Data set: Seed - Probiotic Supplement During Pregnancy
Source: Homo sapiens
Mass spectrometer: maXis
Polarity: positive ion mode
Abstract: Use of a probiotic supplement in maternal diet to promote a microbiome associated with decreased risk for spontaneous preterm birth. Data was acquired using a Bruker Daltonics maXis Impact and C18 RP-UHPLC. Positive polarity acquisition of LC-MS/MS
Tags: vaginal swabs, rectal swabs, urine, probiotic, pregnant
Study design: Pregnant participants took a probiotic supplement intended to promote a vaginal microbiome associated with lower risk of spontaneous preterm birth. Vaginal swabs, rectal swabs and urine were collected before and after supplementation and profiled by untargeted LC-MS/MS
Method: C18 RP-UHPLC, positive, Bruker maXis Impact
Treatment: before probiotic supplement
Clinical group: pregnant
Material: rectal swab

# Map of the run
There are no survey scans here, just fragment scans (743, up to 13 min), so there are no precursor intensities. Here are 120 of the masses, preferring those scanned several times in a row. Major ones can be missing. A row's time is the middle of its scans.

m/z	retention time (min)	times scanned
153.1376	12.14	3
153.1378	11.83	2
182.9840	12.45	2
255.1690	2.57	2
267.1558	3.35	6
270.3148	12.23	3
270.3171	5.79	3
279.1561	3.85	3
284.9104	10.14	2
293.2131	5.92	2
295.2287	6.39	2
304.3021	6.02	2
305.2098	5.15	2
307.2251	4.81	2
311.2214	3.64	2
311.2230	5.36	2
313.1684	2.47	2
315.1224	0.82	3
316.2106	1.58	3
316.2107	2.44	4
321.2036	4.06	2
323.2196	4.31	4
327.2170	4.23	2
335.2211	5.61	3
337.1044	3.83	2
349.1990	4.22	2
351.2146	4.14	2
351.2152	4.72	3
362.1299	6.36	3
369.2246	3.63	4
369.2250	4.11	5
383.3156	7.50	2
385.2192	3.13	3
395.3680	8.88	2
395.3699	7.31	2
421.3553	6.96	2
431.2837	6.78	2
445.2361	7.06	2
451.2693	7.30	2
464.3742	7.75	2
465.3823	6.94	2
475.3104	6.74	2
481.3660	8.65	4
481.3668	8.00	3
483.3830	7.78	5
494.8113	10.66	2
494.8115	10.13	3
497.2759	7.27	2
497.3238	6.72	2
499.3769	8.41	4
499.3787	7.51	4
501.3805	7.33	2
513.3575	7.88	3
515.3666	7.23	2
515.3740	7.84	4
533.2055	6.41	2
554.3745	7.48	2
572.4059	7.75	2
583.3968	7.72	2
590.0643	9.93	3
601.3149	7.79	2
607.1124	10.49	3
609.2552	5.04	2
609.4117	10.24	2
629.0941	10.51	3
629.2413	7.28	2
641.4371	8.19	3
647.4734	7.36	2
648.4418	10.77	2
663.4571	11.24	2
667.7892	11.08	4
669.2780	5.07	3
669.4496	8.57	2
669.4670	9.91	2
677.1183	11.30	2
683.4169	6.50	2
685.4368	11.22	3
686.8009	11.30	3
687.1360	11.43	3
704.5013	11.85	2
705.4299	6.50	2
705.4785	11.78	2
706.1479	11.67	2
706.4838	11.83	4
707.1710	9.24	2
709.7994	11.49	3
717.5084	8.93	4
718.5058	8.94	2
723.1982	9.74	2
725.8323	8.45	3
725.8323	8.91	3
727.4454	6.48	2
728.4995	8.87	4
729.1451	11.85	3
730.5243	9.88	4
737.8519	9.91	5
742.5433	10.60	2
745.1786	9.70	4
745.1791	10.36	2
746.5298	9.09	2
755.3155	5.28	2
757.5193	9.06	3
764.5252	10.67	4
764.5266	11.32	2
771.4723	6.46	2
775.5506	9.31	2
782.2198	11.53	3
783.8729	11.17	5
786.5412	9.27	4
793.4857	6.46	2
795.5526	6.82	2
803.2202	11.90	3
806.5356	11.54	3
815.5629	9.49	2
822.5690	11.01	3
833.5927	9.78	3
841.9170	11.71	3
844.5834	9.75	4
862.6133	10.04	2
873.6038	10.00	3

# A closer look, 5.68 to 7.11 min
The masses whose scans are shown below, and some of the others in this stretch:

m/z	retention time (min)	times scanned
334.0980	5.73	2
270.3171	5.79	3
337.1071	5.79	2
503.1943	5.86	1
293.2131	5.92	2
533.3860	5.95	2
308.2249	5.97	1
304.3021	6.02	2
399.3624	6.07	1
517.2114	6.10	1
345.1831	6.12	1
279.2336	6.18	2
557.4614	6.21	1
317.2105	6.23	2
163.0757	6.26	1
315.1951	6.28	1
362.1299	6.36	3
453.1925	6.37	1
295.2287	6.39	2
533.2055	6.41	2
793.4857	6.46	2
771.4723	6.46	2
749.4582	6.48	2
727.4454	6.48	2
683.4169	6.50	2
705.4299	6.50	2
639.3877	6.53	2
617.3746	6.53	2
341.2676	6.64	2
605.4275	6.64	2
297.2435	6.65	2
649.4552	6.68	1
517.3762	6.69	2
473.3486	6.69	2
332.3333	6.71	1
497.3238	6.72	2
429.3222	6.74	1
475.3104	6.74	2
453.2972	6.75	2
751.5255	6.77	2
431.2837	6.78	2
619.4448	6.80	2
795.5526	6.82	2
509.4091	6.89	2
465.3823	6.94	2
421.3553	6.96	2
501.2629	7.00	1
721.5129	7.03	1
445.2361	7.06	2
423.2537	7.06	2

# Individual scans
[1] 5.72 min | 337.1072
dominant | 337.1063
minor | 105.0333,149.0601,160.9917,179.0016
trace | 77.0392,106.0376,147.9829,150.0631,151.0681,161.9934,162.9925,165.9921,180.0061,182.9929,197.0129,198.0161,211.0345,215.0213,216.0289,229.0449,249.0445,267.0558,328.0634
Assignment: [M+Na]+ of C18H18O5, probably Diethylene glycol dibenzoate, O=C(OCCOCCOC(=O)c1ccccc1)c1ccccc1. Confidence 0.86. Class: Benzene and substituted derivatives.
Fragment ions: 337.1063 = precursor; 211.0345 = C11H8NaO3+; 149.0601 = C9H9O2+; 105.0333 = C7H5O+ benzoyl; 77.0392 = C6H5+ phenyl
Ranked candidates for C18H18O5 [M+Na]+: Diethylene glycol dibenzoate, O=C(OCCOCCOC(=O)c1ccccc1)c1ccccc1, p=0.86; other, p=0.14

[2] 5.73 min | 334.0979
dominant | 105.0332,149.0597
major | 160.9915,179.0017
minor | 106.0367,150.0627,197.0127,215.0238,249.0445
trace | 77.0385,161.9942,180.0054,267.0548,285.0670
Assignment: Unassigned.

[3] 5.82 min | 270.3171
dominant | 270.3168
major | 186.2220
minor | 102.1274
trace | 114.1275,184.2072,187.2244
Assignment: The ion is C18H40N+. Confidence 1.00. Class: Organonitrogen compounds.
Fragment ions: 270.3168 = precursor; 186.2220 = C12H28N+ loss of C6H12; 102.1274 = C6H16N+

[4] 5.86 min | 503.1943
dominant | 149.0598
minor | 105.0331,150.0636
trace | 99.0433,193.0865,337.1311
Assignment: The ion is C26H31O10+. Confidence 0.99. Class: Benzene and substituted derivatives.
Fragment ions: 149.0598 = C9H9O2+; 105.0331 = C7H5O+

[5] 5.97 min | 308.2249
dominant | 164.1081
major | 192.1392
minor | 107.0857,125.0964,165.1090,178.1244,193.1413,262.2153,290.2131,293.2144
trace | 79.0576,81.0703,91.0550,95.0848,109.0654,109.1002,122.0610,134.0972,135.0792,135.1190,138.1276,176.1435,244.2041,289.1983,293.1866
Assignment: Likely formula C18H29NO3 ([M+H]+, ion C18H30NO3+).

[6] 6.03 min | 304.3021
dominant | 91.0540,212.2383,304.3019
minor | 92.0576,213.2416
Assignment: Ranked ion formulas (unconfirmed): C21H38N+ 0.56. Assuming C21H38N+: fragment formulas: 212.2383 C14H30N+, 91.0540 C7H7+. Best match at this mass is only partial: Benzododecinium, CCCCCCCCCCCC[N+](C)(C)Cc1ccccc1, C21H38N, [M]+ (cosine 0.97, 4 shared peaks).

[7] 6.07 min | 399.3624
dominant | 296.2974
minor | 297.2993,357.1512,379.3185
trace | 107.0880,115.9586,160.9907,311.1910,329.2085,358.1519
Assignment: Best ion formula, uncertain: C23H47N2O3+. A better scan would help confirm this.

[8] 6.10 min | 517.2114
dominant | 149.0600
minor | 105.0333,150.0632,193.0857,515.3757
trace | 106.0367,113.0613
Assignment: Best ion formula, uncertain: C27H33O10+. Confidence 0.87. Class: Benzene and substituted derivatives. A better scan would help confirm this.
Fragment ions: 193.0857 = C11H13O3+; 149.0600 = C9H9O2+; 105.0333 = C7H5O+
Ranked candidates for C27H32O10 [M+H]+: O=C(CCCC(=O)OCCOCCOC(=O)c1ccccc1)OCCOCCOC(=O)c1ccccc1 (in silico), p=0.12; CC(C)(C(=O)OCCOCCOC(=O)c1ccccc1)C(=O)OCCOCCOC(=O)c1ccccc1 (in silico), p=0.03; other, p=0.85

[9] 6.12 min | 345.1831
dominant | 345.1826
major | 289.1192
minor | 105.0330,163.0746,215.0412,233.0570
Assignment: Neutral losses: C4H8 to 289.1192. Ranked ion formulas (unconfirmed): C17H30O5P+ 0.18; C24H25O2+ 0.08.

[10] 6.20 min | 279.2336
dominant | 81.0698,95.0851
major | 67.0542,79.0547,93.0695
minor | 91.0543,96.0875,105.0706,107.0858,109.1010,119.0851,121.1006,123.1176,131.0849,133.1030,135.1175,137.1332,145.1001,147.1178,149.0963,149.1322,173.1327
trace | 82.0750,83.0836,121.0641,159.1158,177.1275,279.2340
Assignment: C18H30O2, seen as [M+H]+: FA 18:3. The chain is known only by its carbons and double bonds. (fatty acid).
Fragment ions: 177.1275 = C12H17O+; 149.1322 = C11H17+; 149.0963 = C10H13O+; 145.1001 = C11H13+; 137.1332 = C10H17+; 135.1175 = C10H15+; 131.0849 = C10H11+; 123.1176 = C9H15+; 121.1006 = C9H13+; 119.0851 = C9H11+; 109.1010 = C8H13+; 107.0858 = C8H11+; 105.0706 = C8H9+; 95.0851 = C7H11+; 93.0695 = C7H9+; 91.0543 = C7H7+; 83.0836 = C6H11+; 81.0698 = C6H9+; 79.0547 = C6H7+; 67.0542 = C5H7+

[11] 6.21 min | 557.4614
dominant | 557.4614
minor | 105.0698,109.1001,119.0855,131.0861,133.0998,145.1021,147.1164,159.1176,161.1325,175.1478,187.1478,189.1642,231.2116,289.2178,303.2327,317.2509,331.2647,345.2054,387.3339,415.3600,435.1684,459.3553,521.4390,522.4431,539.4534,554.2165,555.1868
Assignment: Neutral losses: 2 H2O to 521.4390.

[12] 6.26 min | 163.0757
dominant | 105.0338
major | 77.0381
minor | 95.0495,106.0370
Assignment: The ion is C10H11O2+. Confidence 1.00.
Fragment ions: 105.0338 = C7H5O+ loss of C3H6O; 95.0495 = C6H7O+ loss of C4H4O; 77.0381 = C6H5+ loss of C4H6O2
Ranked candidates: Allyl benzoate, C=CCOC(=O)c1ccccc1 as [M+H]+, p=0.10; Benzoylacetone, CC(=O)CC(=O)c1ccccc1 as [M+H]+, p=0.10; 3-hydroxypropyl benzoate, O=C(OCCCO)c1ccccc1 as [M+H-H2O]+, p=0.06; other, p=0.74

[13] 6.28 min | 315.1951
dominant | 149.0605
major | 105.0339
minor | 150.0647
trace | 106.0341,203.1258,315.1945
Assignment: Best ion formula, uncertain: C18H28NaO3+. Another ion of the same compound would help confirm this. Confidence 0.53.
Fragment ions: 315.1945 = precursor; 149.0605 = C9H9O2+; 105.0339 = C7H5O+

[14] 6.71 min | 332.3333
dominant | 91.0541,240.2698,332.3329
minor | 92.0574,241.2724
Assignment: [M]+ of C23H42N: Benzyl-dimethyl-tetradecylammonium, CCCCCCCCCCCCCC[N+](C)(C)Cc1ccccc1, or an isomer much like it. Confidence 0.97. Class: Benzene and substituted derivatives.
Fragment ions: 332.3329 = precursor; 240.2698 = C16H34N+ loss of C7H8; 91.0541 = C7H7+

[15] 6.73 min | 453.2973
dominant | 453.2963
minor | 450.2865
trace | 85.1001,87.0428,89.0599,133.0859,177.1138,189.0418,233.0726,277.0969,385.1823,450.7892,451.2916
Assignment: Fragments with one fitting formula: 89.0599 C4H9O2+, 87.0428 C4H7O2+, 85.1001 C6H13+. Often a marker: 89.0599 (polyethylene glycol unit); isomers are possible.

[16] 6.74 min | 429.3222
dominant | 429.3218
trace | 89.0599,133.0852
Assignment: The ion is C24H45O6+. Confidence 0.97.
Ranked candidates for C24H44O6 [M+H]+: 2,5-dicyclohexyl-1,4,7,10,13,16-hexaoxacyclooctadecane, C1CCC(C2COCCOCCOCCOCCOC(C3CCCCC3)CO2)CC1, p=0.08; 2,3-dicyclohexyl-1,4,7,10,13,16-hexaoxacyclooctadecane, C1CCC(C2OCCOCCOCCOCCOCCOC2C2CCCCC2)CC1, p=0.04; other, p=0.88

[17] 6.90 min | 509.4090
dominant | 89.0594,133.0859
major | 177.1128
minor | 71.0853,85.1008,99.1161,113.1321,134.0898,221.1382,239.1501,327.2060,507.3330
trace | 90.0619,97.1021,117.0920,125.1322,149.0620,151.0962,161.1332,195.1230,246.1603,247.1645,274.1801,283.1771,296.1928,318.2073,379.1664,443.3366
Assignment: Best ion formula, uncertain: C27H57O8+. Confidence 0.52.
Fragment ions: 443.3366 = C25H47O6+; 239.1501 = C10H23O6+; 151.0962 = C6H15O4+; 125.1322 = C9H17+; 117.0920 = C6H13O2+; 113.1321 = C8H17+; 99.1161 = C7H15+; 97.1021 = C7H13+; 85.1008 = C6H13+; 71.0853 = C5H11+
Ranked candidates for C27H56O8 [M+H]+: CCCCCCCCCCCCCOCCOCCOCCOCCOCCOCCOCCO, p=0.21; CC(C)CCCCCCCCCCOCCOCCOCCOCCOCCOCCOCCO, p=0.04; other, p=0.75

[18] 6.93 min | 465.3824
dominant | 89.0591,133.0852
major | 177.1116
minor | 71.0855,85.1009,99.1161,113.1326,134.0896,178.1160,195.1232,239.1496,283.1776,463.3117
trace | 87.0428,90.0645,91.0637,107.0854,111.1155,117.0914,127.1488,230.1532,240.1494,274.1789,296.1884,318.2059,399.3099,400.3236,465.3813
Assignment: [M+H]+ of C25H52O7; a weak lead is CCCCCCCCCCCCCOCCOCCOCCOCCOCCOCCO or something close to it. Confidence 0.50. Class: Organooxygen compounds.
Fragment ions: 239.1496 = C10H23O6+; 195.1232 = C8H19O5+; 113.1326 = C8H17+; 111.1155 = C8H15+; 99.1161 = C7H15+; 85.1009 = C6H13+; 71.0855 = C5H11+
Ranked candidates for C25H52O7 [M+H]+: CCCCCCCCCCCCCOCCOCCOCCOCCOCCOCCO, p=0.42; CC(C)CCCCCCCCCCOCCOCCOCCOCCOCCOCCO, p=0.05; other, p=0.53

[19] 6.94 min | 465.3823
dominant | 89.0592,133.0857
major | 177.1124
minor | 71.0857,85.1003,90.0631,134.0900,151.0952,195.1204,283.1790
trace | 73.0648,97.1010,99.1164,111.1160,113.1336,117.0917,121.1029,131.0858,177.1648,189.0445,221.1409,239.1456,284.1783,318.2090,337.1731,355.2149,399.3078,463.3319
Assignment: Likely formula C25H52O7 ([M+H]+, ion C25H53O7+). Confidence 0.97. Class: Organooxygen compounds.
Fragment ions: 239.1456 = C10H23O6+; 195.1204 = C8H19O5+; 151.0952 = C6H15O4+; 117.0917 = C6H13O2+; 99.1164 = C7H15+; 85.1003 = C6H13+; 71.0857 = C5H11+

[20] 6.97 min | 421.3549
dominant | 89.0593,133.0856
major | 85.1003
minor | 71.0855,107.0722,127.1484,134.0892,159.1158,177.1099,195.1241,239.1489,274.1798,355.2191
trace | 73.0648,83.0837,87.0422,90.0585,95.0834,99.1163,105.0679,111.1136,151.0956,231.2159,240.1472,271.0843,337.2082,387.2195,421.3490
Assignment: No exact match. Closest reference: Laureth-5, CCCCCCCCCCCCOCCOCCOCCOCCOCCO ([M+H]+ 407.3367), shifted by +14.0157 (+CH2). That gives C23H48O6 ([M+H]+). Reads as one more CH2 (methylated form or homolog). The scaffold is a hypothesis.
Fragment ions: 421.3490 = precursor; 239.1489 = C10H23O6+; 151.0956 = C6H15O4+; 127.1484 = C9H19+; 99.1163 = C7H15+; 85.1003 = C6H13+; 71.0855 = C5H11+

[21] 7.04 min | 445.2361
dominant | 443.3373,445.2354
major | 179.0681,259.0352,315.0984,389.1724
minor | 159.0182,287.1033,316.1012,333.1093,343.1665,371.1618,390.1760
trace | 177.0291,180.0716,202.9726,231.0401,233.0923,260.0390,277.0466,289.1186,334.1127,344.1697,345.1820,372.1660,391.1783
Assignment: Best ion formula, uncertain: C20H39NaO7P+. A better scan would help confirm this.

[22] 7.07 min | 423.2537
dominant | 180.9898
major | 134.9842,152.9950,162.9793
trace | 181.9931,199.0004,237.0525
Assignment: [M+H]+ of C20H39O7P; best candidate, uncertain: dibutyl 2-dibutoxyphosphorylbutanedioate, CCCCOC(=O)CC(C(=O)OCCCC)P(=O)(OCCCC)OCCCC. Confidence 0.64. Class: Organic phosphonic acids and derivatives.
Fragment ions: 180.9898 = C4H6O6P+; 162.9793 = C4H4O5P+; 152.9950 = C3H6O5P+; 134.9842 = C3H4O4P+
Ranked candidates for C20H39O7P [M+H]+: dibutyl 2-dibutoxyphosphorylbutanedioate, CCCCOC(=O)CC(C(=O)OCCCC)P(=O)(OCCCC)OCCCC, p=0.64; other, p=0.36

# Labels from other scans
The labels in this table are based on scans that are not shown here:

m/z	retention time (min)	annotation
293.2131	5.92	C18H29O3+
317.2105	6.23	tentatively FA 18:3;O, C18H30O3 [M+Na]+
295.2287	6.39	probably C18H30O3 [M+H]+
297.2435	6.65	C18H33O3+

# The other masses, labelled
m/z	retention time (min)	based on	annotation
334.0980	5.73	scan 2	unlabelled
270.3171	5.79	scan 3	C18H40N+
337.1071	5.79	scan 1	likely Diethylene glycol dibenzoate, C18H18O5 [M+Na]+, usually a lab contaminant
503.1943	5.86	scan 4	C26H31O10+
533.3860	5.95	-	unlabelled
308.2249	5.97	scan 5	probably C18H29NO3 [M+H]+
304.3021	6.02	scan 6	unlabelled
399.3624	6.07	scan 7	tentatively C23H47N2O3+
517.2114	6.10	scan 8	tentatively C27H33O10+
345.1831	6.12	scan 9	unlabelled
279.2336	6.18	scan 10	putatively FA 18:3, C18H30O2 [M+H]+
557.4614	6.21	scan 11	unlabelled
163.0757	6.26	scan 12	C10H11O2+
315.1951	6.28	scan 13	tentatively C18H28NaO3+
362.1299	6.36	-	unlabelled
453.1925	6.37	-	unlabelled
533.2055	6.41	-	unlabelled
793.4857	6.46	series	likely a PEG-type polymer or detergent, in a series 44.026 Da apart in neutral mass
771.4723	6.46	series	likely a PEG-type polymer or detergent, in a series 44.026 Da apart in neutral mass
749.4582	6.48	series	likely a PEG-type polymer or detergent, in a series 44.026 Da apart in neutral mass
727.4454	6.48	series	likely a PEG-type polymer or detergent, in a series 44.026 Da apart in neutral mass
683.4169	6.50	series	likely a PEG-type polymer or detergent, in a series 44.026 Da apart in neutral mass
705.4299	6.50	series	likely a PEG-type polymer or detergent, in a series 44.026 Da apart in neutral mass
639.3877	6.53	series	likely a PEG-type polymer or detergent, in a series 44.026 Da apart in neutral mass
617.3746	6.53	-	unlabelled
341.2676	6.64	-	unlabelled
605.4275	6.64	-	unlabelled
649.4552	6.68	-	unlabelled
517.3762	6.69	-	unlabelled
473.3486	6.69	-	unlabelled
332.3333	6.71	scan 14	Benzyl-dimethyl-tetradecylammonium or an isomer, C23H42N [M]+, usually a lab contaminant
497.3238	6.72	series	likely a PEG-type polymer or detergent, in a series 44.026 Da apart in neutral mass
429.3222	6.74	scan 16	C24H45O6+
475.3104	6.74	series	likely a PEG-type polymer or detergent, in a series 44.026 Da apart in neutral mass
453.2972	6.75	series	likely a PEG-type polymer or detergent, in a series 44.026 Da apart in neutral mass
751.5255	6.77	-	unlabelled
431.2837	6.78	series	likely a PEG-type polymer or detergent, in a series 44.026 Da apart in neutral mass
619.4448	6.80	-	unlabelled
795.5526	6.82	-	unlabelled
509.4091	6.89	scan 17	tentatively C27H57O8+, in a PEG-type series, so probably a contaminant
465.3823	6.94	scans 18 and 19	tentatively CCCCCCCCCCCCCOCCOCCOCCOCCOCCOCCO or an isomer, C25H52O7 [M+H]+, usually a lab contaminant
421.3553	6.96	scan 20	probably C23H48O6 [M+H]+, in a PEG-type series, so probably a contaminant
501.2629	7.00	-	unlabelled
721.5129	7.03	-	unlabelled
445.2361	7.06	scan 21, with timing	probably [M+Na]+ of the molecule that gives 423.2537 (tentatively dibutyl 2-dibutoxyphosphorylbutanedioate), usually a lab contaminant
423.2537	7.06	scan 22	tentatively dibutyl 2-dibutoxyphosphorylbutanedioate, C20H39O7P [M+H]+, usually a lab contaminant

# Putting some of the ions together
- At 7.06 min, 2 masses probably come from one molecule, tentatively dibutyl 2-dibutoxyphosphorylbutanedioate (C20H39O7P), usually a lab contaminant: 423.2537 [M+H]+ and 445.2361 [M+Na]+.